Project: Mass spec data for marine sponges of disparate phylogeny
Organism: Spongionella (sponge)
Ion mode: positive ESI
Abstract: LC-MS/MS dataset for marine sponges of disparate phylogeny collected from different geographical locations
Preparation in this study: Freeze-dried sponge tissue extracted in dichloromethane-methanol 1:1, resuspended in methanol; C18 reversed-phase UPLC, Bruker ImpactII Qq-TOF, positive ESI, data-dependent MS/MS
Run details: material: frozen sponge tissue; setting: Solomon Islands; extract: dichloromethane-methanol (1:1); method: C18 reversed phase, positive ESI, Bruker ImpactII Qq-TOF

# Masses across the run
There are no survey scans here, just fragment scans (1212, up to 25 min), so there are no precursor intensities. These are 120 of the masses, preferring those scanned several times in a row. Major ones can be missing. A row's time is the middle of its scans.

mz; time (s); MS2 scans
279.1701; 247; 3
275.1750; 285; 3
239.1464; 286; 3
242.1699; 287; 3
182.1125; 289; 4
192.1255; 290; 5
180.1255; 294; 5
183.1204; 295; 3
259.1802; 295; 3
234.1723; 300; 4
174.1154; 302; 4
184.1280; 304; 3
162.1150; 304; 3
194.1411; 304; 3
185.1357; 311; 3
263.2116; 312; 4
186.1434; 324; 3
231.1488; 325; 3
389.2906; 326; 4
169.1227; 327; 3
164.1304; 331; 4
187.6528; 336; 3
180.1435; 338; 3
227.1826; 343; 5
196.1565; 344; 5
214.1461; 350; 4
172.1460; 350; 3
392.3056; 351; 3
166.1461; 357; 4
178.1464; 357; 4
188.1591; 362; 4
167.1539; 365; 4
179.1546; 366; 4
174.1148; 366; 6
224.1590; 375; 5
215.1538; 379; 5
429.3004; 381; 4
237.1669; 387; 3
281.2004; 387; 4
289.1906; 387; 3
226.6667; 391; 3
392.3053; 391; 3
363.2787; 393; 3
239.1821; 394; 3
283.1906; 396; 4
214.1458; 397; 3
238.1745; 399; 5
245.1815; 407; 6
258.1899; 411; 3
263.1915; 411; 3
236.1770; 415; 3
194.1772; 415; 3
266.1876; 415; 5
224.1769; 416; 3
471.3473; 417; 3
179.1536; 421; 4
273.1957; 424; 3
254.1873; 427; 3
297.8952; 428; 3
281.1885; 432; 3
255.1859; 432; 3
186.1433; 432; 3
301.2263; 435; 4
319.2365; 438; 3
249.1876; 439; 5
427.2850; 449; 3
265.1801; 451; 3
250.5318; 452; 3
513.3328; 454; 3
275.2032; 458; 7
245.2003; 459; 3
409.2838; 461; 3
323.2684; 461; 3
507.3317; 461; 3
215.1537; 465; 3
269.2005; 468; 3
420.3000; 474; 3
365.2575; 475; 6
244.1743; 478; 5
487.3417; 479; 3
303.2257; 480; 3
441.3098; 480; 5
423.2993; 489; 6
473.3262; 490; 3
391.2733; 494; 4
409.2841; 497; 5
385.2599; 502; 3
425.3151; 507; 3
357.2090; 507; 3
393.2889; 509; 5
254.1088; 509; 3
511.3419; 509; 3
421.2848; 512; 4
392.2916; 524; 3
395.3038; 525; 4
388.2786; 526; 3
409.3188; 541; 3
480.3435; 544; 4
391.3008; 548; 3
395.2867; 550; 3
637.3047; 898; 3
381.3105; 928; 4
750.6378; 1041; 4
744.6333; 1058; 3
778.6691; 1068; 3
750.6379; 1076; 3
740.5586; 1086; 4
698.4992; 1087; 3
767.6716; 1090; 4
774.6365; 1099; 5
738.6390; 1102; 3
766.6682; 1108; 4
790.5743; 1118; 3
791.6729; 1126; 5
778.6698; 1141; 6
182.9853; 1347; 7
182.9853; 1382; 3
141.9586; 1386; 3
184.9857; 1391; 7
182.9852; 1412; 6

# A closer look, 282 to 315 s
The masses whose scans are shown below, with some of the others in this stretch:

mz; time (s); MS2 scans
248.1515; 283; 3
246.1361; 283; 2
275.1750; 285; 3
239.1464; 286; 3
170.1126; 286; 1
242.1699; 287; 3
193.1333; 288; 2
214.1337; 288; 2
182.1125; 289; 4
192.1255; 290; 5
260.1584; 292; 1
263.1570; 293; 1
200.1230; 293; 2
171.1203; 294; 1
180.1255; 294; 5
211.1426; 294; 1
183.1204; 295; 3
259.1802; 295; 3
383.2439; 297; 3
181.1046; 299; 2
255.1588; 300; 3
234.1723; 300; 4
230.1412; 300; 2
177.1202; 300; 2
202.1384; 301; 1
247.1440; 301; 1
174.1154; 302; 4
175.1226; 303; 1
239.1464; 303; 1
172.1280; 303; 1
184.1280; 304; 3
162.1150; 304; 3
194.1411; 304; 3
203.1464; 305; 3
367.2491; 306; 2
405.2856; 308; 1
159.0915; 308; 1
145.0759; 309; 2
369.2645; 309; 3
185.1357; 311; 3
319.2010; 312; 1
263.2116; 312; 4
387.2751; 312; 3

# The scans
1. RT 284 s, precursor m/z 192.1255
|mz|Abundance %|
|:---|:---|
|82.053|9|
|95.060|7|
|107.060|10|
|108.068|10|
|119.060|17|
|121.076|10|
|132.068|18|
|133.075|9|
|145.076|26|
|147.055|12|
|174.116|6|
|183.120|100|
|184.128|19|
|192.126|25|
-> Low-mass fragments fit 95.060 C5H7N2+. No formula scored well. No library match.

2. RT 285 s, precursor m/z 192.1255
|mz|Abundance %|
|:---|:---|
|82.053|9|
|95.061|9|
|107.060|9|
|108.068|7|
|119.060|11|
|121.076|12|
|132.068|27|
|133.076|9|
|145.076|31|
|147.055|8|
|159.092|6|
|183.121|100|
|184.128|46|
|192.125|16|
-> Low-mass fragments fit 95.061 C5H7N2+. No formula scored well. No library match.

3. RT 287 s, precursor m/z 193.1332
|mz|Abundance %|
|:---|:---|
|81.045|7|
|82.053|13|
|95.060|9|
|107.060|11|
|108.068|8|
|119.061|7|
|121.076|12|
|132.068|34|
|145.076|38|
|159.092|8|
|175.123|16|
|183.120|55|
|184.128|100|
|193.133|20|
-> Ion C11H17N2O+, likely [M+H]+ of C11H16N2O; structure open. Much of the strong signal is not assigned to this ion.

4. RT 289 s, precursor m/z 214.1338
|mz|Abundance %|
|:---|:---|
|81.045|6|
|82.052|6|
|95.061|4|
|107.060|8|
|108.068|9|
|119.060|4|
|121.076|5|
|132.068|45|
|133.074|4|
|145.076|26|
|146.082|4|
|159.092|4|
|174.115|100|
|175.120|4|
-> Ion C13H16N3+, likely [M+H]+ of C13H15N3; structure open. Estimated probability 0.93.
Peak formulas, by exact mass: 81.045 C4H5N2+; 95.061 C5H7N2+; 107.060 C6H7N2+; 119.060 C7H7N2+ (C6H9N lost)

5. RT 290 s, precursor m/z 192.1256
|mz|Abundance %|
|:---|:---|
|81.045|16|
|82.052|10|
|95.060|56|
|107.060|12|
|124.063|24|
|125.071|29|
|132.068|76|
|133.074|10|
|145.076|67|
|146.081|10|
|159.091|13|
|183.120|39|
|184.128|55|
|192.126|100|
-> Neutral losses: C5H8 to 124.063. Low-mass fragments fit 95.060 C5H7N2+, 81.045 C4H5N2+. No formula scored well. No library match.

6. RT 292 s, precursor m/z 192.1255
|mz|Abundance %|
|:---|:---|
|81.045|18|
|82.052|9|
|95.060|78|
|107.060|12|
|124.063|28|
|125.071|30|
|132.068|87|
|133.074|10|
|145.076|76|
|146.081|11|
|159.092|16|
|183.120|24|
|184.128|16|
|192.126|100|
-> Neutral losses: C5H8 to 124.063. Low-mass fragments fit 95.060 C5H7N2+, 81.045 C4H5N2+. No formula scored well. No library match.

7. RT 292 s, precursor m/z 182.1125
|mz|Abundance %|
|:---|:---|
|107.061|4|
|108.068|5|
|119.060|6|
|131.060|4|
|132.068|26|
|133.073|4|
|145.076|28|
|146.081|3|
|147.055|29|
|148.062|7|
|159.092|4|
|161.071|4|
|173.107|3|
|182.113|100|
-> No formula scored well. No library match.

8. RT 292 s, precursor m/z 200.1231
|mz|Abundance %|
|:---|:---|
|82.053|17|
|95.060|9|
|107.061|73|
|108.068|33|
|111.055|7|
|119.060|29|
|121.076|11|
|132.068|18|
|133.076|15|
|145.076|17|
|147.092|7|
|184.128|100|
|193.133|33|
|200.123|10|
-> Low-mass fragments fit 95.060 C5H7N2+. No formula scored well. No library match.

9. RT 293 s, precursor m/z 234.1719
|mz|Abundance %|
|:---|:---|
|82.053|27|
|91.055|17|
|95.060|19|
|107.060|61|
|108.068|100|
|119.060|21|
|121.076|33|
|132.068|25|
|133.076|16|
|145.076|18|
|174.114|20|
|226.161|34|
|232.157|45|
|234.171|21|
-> Low-mass fragments fit 95.060 C5H7N2+. No formula scored well. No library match.

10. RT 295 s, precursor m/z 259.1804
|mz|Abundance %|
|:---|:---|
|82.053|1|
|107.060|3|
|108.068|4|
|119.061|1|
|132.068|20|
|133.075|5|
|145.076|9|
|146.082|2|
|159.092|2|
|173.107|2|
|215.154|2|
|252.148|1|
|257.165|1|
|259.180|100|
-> Tentative formulas, best first: C16H23N2O+ 0.67. The first would be C16H22N2O as [M+H]+. Assuming C16H23N2O+: peaks explained: 215.154 C14H19N2+, 173.107 C11H13N2+, 119.061 C7H7N2+, 107.060 C6H7N2+. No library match.

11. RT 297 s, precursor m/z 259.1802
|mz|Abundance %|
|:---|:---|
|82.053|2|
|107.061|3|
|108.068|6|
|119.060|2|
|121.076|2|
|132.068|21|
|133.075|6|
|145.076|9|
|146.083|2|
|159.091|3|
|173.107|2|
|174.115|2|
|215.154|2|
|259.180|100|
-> Tentative formulas, best first: C16H23N2O+ 0.68. The first would be C16H22N2O as [M+H]+. Assuming C16H23N2O+: fragments: 215.154 C14H19N2+, 173.107 C11H13N2+, 119.060 C7H7N2+, 107.061 C6H7N2+. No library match.

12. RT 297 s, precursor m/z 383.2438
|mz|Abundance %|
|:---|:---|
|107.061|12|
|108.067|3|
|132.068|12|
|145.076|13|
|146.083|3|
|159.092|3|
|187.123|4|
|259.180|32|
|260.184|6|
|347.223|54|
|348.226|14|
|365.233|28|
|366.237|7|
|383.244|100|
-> Neutral losses: H2O to 365.233, 2 H2O to 347.223. Tentative formulas, best first: C22H31N4O2+ 0.44. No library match.

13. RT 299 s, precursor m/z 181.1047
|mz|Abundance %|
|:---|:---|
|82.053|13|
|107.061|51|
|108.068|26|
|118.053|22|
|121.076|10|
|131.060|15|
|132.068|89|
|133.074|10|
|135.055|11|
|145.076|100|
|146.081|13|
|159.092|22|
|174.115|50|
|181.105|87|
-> No formula scored well. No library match.

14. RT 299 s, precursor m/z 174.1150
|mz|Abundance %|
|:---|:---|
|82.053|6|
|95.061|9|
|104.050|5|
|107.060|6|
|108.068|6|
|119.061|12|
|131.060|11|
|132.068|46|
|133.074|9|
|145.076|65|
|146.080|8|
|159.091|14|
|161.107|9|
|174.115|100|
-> Low-mass fragments fit 104.050 C7H6N+, 95.061 C5H7N2+. No formula scored well. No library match.

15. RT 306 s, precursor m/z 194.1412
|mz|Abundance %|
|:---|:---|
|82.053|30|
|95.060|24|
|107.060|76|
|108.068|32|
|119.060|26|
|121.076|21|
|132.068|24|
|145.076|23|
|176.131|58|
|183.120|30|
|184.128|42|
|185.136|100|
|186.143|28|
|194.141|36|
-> Neutral losses: H2O to 176.131. Low-mass fragments fit 95.060 C5H7N2+. No formula scored well. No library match.

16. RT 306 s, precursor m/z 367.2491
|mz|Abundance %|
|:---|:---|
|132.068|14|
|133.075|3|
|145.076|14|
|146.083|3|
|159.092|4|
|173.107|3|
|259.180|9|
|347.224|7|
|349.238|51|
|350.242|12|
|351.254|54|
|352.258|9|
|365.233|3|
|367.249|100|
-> Level 4: C22H30N4O | [M+H]+.
Peak formulas, by exact mass: 173.107 C11H13N2+; 259.180 C16H23N2O+; 349.238 C22H29N4+ (H2O lost); 367.249 C22H31N4O+ precursor

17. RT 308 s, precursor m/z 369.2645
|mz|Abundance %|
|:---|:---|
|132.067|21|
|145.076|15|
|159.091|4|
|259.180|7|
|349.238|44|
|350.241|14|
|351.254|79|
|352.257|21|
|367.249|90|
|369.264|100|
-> Neutral losses: H2O to 351.254. Tentative formulas, best first: C22H33N4O+ 0.52. The first would be C22H32N4O as [M+H]+. Assuming C22H33N4O+: assigned product ions: 351.254 C22H31N4+, 259.180 C16H23N2O+. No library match.

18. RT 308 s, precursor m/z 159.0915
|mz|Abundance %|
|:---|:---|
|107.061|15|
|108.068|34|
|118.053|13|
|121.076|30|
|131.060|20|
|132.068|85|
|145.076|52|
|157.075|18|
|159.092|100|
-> Ion formula C10H11N2+; adduct and structure open. Estimated probability 0.96.
Peak formulas, by exact mass: 107.061 C6H7N2+ (C4H4 lost); 131.060 C8H7N2+ (C2H4 lost)

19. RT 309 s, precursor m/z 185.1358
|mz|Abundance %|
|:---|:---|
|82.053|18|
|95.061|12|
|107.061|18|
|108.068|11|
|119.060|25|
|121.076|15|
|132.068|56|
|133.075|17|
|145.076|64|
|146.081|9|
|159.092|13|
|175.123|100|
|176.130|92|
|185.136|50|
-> No formula scored well. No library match.

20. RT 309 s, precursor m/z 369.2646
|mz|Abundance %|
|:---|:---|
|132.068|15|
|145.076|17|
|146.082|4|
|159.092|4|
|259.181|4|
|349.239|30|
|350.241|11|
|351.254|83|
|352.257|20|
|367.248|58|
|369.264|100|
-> Neutral losses: H2O to 351.254. Tentative formulas, best first: C22H33N4O+ 0.51. The first would be C22H32N4O as [M+H]+. Assuming C22H33N4O+: fragment formulas: 351.254 C22H31N4+, 259.181 C16H23N2O+. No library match.

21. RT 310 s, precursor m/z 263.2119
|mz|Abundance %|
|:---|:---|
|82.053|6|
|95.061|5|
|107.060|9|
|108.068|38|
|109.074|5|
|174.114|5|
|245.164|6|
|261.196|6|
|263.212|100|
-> Best ion formula, uncertain: C16H27N2O+. Estimated probability 0.58.
Peak formulas, by exact mass: 95.061 C5H7N2+; 107.060 C6H7N2+; 263.212 C16H27N2O+ precursor

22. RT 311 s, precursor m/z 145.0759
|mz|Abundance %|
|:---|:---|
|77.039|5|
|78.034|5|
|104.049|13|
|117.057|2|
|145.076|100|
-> Ion formula C9H9N2+; adduct and structure open. Estimated probability 1.00.
Peak formulas, by exact mass: 77.039 C6H5+ (C3H4N2 lost); 78.034 C5H4N+ (C4H5N lost); 104.049 C7H6N+ (C2H3N lost)

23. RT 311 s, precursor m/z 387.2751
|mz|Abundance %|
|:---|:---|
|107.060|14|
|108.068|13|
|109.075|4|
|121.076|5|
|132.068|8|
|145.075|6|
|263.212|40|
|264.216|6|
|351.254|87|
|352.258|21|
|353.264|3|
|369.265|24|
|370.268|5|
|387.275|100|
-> Best ion formula, uncertain: C22H35N4O2+. Estimated probability 0.51.
Peak formulas, by exact mass: 107.060 C6H7N2+; 109.075 C6H9N2+; 263.212 C16H27N2O+; 351.254 C22H31N4+ (2 H2O lost); 369.265 C22H33N4O+ (H2O lost); 387.275 C22H35N4O2+ precursor

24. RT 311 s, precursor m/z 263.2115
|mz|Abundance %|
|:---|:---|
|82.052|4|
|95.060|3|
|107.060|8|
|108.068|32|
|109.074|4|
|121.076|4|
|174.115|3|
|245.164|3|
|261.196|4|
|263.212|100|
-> Best ion formula, uncertain: C16H27N2O+. Estimated probability 0.58.
Peak formulas, by exact mass: 95.060 C5H7N2+; 107.060 C6H7N2+; 263.212 C16H27N2O+ precursor

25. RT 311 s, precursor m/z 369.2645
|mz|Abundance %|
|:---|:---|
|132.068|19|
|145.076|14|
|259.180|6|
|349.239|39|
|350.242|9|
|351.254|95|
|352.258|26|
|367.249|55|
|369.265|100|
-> Neutral losses: H2O to 351.254. Tentative formulas, best first: C21H37O5+ 0.74; C22H33N4O+ 0.23. The first would be C21H36O5 as [M+H]+. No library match.

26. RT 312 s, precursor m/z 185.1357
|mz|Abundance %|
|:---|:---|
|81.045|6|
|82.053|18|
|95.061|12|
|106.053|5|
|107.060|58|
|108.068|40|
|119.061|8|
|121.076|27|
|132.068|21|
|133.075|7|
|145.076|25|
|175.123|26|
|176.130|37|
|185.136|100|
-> No formula scored well. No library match.

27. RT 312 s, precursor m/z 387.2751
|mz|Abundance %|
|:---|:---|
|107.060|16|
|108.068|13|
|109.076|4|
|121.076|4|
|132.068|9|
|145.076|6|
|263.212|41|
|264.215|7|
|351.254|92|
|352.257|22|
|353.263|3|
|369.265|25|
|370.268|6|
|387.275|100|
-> Best ion formula, uncertain: C22H35N4O2+. Estimated probability 0.51.
Peak formulas, by exact mass: 107.060 C6H7N2+; 109.076 C6H9N2+; 263.212 C16H27N2O+; 351.254 C22H31N4+ (2 H2O lost); 369.265 C22H33N4O+ (H2O lost); 387.275 C22H35N4O2+ precursor

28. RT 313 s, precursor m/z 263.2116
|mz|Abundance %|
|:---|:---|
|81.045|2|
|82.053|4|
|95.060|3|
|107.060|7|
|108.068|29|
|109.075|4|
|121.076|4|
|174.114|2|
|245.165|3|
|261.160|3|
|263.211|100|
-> Best ion formula, uncertain: C16H27N2O+. Estimated probability 0.58.
Peak formulas, by exact mass: 81.045 C4H5N2+; 95.060 C5H7N2+; 107.060 C6H7N2+; 263.211 C16H27N2O+ precursor

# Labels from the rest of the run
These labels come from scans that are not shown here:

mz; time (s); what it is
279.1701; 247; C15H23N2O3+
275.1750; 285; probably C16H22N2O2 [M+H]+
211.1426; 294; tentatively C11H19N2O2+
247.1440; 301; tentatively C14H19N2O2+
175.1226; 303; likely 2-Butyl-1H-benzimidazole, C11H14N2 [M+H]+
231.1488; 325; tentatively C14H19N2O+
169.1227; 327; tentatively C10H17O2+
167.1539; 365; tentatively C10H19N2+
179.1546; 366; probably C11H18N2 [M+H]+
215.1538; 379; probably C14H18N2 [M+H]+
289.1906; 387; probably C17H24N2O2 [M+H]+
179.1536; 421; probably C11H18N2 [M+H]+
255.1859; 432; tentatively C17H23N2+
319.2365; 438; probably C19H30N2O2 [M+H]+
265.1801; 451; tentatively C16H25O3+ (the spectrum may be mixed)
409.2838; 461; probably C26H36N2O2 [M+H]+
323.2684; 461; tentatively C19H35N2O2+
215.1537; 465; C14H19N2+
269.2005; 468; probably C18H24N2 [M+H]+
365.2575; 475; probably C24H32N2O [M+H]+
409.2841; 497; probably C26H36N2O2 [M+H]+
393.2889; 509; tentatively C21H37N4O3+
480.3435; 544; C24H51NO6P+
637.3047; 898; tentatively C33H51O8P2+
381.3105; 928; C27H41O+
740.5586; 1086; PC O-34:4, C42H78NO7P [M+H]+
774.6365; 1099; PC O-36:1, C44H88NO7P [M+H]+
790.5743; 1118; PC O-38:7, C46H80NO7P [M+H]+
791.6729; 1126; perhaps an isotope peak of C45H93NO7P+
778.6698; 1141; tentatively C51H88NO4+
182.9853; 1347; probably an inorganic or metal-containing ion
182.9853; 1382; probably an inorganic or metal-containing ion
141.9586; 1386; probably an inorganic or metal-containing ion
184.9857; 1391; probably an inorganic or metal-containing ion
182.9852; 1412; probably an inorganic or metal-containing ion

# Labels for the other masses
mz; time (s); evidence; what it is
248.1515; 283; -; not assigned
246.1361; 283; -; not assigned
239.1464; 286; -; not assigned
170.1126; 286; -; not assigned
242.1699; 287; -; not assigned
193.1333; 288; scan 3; probably C11H16N2O [M+H]+ (the spectrum may be mixed)
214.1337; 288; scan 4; probably C13H15N3 [M+H]+
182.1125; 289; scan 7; not assigned
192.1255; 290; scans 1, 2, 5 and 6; not assigned
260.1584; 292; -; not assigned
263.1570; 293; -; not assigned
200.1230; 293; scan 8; not assigned
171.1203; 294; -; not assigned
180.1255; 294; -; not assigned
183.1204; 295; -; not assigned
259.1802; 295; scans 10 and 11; not assigned
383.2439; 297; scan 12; not assigned
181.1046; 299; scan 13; not assigned
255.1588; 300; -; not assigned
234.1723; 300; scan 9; not assigned
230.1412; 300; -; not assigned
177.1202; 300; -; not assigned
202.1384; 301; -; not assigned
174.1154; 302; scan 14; not assigned
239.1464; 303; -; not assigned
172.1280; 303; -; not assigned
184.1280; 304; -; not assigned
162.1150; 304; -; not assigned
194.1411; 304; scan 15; not assigned
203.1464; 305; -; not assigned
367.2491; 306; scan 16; probably C22H30N4O [M+H]+
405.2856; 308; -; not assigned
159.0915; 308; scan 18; C10H11N2+
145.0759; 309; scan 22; C9H9N2+
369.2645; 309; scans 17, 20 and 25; not assigned
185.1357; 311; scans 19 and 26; not assigned
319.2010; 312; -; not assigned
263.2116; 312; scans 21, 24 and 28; tentatively C16H27N2O+
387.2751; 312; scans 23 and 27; tentatively C22H35N4O2+
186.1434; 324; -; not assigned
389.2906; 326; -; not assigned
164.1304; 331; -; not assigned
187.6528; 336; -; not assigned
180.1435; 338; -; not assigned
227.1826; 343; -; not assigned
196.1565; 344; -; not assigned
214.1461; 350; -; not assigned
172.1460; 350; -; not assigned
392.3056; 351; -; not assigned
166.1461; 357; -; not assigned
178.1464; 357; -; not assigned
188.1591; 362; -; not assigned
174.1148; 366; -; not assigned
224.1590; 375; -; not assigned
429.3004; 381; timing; probably [2M+H]+ of the molecule that gives 215.1538 (C14H18N2)
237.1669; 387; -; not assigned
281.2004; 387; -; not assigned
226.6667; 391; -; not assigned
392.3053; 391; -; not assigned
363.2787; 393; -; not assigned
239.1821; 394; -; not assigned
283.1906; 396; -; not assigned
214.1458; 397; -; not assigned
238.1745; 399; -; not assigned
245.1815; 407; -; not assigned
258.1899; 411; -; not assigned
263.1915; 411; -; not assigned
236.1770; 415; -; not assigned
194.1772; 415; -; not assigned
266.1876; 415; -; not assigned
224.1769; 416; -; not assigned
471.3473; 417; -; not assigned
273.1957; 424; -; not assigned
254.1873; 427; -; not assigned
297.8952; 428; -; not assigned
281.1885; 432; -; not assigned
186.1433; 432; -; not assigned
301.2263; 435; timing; probably [M+H-H2O]+ of the molecule that gives 319.2365 (C19H30N2O2)
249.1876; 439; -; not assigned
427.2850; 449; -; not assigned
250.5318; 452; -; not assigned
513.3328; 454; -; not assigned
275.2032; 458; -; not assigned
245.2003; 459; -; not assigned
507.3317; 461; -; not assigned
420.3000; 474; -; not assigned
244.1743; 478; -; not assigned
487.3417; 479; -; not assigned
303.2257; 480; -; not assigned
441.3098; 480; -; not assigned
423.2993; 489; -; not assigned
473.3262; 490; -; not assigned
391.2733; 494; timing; probably [M+H-H2O]+ of the molecule that gives 409.2841 (C26H36N2O2)
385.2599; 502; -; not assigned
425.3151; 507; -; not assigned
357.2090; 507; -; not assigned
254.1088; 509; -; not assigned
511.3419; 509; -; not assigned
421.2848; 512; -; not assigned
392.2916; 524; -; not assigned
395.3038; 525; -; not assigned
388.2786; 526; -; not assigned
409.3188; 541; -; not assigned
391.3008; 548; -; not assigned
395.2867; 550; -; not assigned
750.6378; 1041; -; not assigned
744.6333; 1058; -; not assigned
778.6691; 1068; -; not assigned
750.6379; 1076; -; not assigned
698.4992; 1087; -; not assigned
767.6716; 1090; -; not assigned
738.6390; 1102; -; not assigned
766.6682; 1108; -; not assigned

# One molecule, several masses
- At 379 s, 2 masses probably come from one molecule, C14H18N2: 215.1538 [M+H]+ and 429.3004 [2M+H]+.
- At 438 s, 2 masses probably come from one molecule, C19H30N2O2: 319.2365 [M+H]+ and 301.2263 [M+H-H2O]+.
- At 497 s, 2 masses probably come from one molecule, C26H36N2O2: 409.2841 [M+H]+ and 391.2733 [M+H-H2O]+.